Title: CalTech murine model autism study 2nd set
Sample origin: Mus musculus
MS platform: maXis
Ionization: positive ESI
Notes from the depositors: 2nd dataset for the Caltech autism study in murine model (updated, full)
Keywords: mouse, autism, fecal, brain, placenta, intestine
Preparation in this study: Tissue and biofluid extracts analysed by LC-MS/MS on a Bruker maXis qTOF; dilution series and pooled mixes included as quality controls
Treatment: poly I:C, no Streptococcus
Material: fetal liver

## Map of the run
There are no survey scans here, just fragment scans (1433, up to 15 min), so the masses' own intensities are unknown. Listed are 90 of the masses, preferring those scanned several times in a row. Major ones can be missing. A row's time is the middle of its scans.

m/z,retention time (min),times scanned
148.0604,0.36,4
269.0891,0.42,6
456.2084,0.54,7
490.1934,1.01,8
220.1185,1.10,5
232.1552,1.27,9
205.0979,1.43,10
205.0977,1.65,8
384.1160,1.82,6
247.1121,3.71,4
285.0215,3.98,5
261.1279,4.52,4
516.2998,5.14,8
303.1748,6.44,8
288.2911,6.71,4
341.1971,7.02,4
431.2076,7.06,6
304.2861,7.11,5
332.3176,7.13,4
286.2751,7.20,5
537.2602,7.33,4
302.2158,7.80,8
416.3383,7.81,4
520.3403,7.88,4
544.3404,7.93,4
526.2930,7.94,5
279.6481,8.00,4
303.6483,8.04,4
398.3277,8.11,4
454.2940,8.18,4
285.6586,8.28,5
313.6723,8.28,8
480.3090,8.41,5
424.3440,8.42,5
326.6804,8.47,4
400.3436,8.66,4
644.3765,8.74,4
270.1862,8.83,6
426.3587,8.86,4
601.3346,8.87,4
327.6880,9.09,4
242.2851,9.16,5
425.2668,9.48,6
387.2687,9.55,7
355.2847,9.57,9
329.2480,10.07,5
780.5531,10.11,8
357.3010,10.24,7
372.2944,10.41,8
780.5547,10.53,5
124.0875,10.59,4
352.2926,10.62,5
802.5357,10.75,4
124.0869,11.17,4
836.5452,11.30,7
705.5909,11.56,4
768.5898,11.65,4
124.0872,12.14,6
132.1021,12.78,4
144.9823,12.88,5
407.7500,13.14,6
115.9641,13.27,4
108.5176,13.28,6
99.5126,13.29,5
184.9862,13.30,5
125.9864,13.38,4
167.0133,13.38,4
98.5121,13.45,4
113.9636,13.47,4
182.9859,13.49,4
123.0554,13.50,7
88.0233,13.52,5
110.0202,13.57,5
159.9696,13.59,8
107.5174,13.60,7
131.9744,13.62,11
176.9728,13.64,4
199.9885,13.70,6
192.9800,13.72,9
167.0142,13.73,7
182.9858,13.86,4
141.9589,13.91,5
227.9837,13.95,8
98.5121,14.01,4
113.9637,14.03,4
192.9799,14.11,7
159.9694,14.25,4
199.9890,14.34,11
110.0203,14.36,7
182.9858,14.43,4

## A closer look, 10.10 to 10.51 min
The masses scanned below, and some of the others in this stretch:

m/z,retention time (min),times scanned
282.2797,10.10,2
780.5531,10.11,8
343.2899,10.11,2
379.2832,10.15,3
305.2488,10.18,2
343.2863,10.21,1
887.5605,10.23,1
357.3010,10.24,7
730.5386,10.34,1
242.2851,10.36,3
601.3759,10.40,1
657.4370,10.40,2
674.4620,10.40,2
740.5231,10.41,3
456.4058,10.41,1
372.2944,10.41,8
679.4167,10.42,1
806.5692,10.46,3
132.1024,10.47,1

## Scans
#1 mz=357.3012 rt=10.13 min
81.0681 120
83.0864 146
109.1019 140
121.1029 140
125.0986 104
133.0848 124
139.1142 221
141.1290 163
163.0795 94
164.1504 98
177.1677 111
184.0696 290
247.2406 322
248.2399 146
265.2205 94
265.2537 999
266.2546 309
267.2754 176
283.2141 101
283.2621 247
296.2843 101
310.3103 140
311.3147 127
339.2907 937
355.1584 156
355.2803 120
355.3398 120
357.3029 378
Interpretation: Likely formula C21H40O4 ([M+H]+, ion C21H41O4+).
Annotated peaks:
  83.0864 = C6H11+
  109.1019 = C8H13+
  247.2406 = C18H31+
  265.2537 = C18H33O+ (loss of C3H8O3)
  283.2621 = C18H35O2+ (loss of C3H6O2)
  339.2907 = C21H39O3+ (loss of H2O)
  357.3029 = C21H41O4+ precursor

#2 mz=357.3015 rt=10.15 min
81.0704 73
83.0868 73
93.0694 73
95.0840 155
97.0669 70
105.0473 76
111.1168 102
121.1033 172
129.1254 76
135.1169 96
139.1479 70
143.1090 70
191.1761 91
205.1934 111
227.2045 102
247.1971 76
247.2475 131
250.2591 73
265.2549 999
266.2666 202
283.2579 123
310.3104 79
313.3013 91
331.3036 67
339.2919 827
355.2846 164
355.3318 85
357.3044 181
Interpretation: The ion is C21H41O4+. This scan alone may not settle the call.

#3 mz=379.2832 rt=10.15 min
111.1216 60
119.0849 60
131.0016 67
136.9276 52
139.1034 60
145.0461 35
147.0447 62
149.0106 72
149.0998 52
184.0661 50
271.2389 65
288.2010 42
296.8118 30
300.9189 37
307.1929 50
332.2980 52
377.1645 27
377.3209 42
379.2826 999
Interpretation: The ion is C21H40NaO4+. This ion alone may not settle the call.

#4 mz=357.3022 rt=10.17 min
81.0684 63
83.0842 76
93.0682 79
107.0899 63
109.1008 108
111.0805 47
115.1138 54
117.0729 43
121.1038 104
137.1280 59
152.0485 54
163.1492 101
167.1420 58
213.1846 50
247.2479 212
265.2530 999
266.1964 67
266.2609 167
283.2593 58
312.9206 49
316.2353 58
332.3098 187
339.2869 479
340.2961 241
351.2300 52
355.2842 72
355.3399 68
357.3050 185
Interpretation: The ion is C21H41O4+. This scan alone may not settle the call.
Annotated peaks:
  109.1008 = C8H13+
  111.0805 = C7H11O+
  167.1420 = C11H19O+
  213.1846 = C13H25O2+
  265.2530 = C18H33O+ (loss of C3H8O3)
  339.2869 = C21H39O3+ (loss of H2O)

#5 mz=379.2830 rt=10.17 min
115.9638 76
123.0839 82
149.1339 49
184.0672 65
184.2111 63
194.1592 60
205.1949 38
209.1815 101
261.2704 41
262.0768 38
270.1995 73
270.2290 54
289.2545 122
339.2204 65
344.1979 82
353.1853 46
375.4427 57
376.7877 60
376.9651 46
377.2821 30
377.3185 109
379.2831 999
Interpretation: Ion formula probably C21H40NaO4+. This ion alone may not settle the call.

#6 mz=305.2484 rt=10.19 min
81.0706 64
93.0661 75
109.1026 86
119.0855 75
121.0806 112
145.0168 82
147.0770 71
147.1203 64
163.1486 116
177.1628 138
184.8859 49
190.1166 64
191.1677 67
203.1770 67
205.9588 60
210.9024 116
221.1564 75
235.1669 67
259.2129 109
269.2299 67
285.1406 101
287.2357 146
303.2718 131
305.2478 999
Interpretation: Likely formula C20H32O2 ([M+H]+, ion C20H33O2+).

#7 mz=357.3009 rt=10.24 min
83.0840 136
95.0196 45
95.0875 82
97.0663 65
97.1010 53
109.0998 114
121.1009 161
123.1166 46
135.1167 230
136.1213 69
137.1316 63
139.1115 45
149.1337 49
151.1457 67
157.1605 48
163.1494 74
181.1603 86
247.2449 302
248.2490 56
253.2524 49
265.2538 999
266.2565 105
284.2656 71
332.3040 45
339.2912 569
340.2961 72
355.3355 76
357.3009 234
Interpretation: The ion is C21H41O4+. This scan alone may not settle the call.
Annotated peaks:
  97.1010 = C7H13+
  121.1009 = C9H13+
  123.1166 = C9H15+
  135.1167 = C10H15+
  137.1316 = C10H17+
  139.1115 = C9H15O+
  253.2524 = C17H33O+
  265.2538 = C18H33O+ (loss of C3H8O3)
  339.2912 = C21H39O3+ (loss of H2O)
  357.3009 = C21H41O4+ precursor

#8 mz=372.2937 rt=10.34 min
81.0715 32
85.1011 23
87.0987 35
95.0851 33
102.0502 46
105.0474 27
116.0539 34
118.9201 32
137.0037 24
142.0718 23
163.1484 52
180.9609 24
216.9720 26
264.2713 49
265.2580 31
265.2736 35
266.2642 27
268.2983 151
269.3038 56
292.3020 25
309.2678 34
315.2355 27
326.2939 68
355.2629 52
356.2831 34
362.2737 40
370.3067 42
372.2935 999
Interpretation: Ion formula probably C21H42NO2S+. This scan alone may not settle the call.

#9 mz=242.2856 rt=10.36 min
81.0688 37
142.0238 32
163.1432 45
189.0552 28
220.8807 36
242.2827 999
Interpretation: Ion formula probably C16H36N+.

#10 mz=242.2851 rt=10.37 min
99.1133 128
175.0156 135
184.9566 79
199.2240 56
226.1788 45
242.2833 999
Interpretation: The ion is C16H36N+.

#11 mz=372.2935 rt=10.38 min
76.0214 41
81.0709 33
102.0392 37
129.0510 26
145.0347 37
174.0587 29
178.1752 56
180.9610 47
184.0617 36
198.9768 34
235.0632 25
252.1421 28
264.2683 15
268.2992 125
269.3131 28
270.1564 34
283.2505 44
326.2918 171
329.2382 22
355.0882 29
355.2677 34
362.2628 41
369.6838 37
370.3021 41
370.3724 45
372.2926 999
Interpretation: Ion formula probably C21H42NO2S+. This scan alone may not settle the call.

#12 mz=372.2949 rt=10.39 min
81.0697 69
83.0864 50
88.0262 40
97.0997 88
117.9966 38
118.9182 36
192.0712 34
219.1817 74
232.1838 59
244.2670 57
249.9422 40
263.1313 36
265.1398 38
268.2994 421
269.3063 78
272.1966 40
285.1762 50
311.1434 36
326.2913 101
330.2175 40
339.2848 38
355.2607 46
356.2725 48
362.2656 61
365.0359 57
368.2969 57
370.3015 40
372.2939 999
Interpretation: Ion formula probably C21H42NO2S+. This scan alone may not settle the call.
Chance of each structure for C21H41NO2S [M+H]+:
  2-(octadec-9-enylamino)-3-sulfanylpropanoic acid, CCCCCCCCC=CCCCCCCCCNC(CS)C(=O)O (11%)
  something else (89%)
Annotated peaks:
  81.0697 = C6H9+
  83.0864 = C6H11+
  117.9966 = C3H4NO2S+
  268.2994 = C18H38N+
  372.2939 = C21H42NO2S+ precursor

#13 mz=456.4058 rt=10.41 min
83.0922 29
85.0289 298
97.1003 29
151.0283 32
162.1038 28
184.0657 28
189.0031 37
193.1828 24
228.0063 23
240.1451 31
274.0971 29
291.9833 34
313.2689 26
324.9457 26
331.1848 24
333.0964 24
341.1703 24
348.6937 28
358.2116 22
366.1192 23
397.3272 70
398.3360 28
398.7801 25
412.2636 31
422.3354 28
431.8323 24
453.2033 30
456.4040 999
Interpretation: The ion is C27H54NO4+. Class: Fatty Acyls.
Annotated peaks:
  85.0289 = C4H5O2+
  97.1003 = C7H13+
  456.4040 = C27H54NO4+ precursor

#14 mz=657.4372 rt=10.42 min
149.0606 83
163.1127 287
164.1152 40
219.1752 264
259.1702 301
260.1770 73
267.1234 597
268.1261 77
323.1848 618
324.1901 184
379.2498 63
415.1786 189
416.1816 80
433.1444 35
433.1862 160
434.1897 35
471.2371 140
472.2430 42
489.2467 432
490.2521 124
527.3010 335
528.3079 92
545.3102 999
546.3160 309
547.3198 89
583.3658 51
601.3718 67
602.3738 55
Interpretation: [M+H]+ of C39H60O8; a weak lead is CC(C)(C)c1cc(CCC(=O)OCC(CO)(CO)COC(=O)CCc2cc(C(C)(C)C)c(O)c(C(C)(C)C)c2)cc(C(C)(C)C)c1O or something close to it. Class: Benzene and substituted derivatives.
Chance of each structure for C39H60O8 [M+H]+:
  CC(C)(C)c1cc(CCC(=O)OCC(CO)(CO)COC(=O)CCc2cc(C(C)(C)C)c(O)c(C(C)(C)C)c2)cc(C(C)(C)C)c1O (36%)
  CC(C)(C)c1cc(CCC(=O)OCC(C)(COC(=O)CCc2cc(C(C)(C)C)c(O)c(C(C)(C)C)c2)C(O)O)cc(C(C)(C)C)c1O (4%)
  something else (60%)
Annotated peaks:
  149.0606 = C9H9O2+
  163.1127 = C11H15O+
  219.1752 = C15H23O+
  259.1702 = C17H23O2+
  267.1234 = C14H19O5+
  323.1848 = C18H27O5+
  379.2498 = C22H35O5+
  433.1862 = C23H29O8+
  471.2371 = C27H35O7+
  489.2467 = C27H37O8+
  527.3010 = C31H43O7+
  545.3102 = C31H45O8+
  583.3658 = C35H51O7+ (loss of C4H10O)
  601.3718 = C35H53O8+ (loss of C4H8)

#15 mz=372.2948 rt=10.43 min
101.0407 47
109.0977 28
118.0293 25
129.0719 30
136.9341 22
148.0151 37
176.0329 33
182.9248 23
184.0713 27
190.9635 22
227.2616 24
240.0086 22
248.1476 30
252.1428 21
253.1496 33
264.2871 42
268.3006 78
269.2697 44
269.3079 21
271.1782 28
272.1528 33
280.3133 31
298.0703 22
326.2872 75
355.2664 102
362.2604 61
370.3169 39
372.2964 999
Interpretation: Neutral losses: NH3 to 355.2664, CH2O2 to 326.2872. Ranked ion formulas (unconfirmed): C21H42NO2S+ 0.14.

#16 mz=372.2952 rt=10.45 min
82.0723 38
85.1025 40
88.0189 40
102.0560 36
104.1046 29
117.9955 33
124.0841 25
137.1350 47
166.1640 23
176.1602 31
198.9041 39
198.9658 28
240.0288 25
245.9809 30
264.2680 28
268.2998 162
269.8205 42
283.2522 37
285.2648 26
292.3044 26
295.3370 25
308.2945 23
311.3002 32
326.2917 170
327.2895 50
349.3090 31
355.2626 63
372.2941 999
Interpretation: Ion formula probably C21H42NO2S+. This scan alone may not settle the call.

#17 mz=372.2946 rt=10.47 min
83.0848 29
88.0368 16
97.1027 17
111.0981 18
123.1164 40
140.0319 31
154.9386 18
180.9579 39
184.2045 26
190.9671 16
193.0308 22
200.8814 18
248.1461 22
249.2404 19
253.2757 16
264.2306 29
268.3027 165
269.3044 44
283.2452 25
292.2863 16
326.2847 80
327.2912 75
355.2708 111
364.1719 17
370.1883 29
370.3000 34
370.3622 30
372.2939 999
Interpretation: Ion formula probably C21H42NO2S+. This scan alone may not settle the call.

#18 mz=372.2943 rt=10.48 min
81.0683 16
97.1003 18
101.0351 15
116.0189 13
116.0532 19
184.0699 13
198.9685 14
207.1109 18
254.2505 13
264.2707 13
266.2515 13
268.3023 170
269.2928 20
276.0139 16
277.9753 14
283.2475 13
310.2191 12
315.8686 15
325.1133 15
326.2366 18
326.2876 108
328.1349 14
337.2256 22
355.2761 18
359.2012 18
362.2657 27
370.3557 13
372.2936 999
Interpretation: Ion formula probably C21H42NO2S+. This scan alone may not settle the call.

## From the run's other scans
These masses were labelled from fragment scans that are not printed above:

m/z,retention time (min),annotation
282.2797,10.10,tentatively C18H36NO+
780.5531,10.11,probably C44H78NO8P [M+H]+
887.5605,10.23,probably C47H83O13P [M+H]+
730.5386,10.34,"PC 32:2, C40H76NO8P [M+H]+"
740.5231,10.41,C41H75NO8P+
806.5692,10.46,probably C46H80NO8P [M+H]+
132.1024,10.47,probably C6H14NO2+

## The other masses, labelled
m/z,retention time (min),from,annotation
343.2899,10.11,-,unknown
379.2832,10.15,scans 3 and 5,probably C21H40NaO4+
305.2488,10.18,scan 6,probably C20H32O2 [M+H]+
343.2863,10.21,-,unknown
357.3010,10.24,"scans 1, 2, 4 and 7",probably C21H40O4 [M+H]+
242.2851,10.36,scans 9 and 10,tentatively C16H36N+
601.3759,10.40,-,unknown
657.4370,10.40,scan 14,"tentatively CC(C)(C)c1cc(CCC(=O)OCC(CO)(CO)COC(=O)CCc2cc(C(C)(C)C)c(O)c(C(C)(C)C)c2)cc(C(C)(C)C)c1O or an isomer, C39H60O8 [M+H]+, usually a lab contaminant"
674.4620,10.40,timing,"probably [M+NH4]+ of the molecule that gives 657.4370 (C39H60O8), usually a lab contaminant"
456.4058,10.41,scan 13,C27H54NO4+
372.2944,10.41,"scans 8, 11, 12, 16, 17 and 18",tentatively C21H42NO2S+
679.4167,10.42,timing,"probably [M+Na]+ of the molecule that gives 657.4370 (C39H60O8), usually a lab contaminant"

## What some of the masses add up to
- At 10.40 min, 3 masses probably come from one molecule, tentatively CC(C)(C)c1cc(CCC(=O)OCC(CO)(CO)COC(=O)CCc2cc(C(C)(C)C)c(O)c(C(C)(C)C)c2)cc(C(C)(C)C)c1O or an isomer (C39H60O8), usually a lab contaminant: 657.4370 [M+H]+, 679.4167 [M+Na]+ and 674.4620 [M+NH4]+.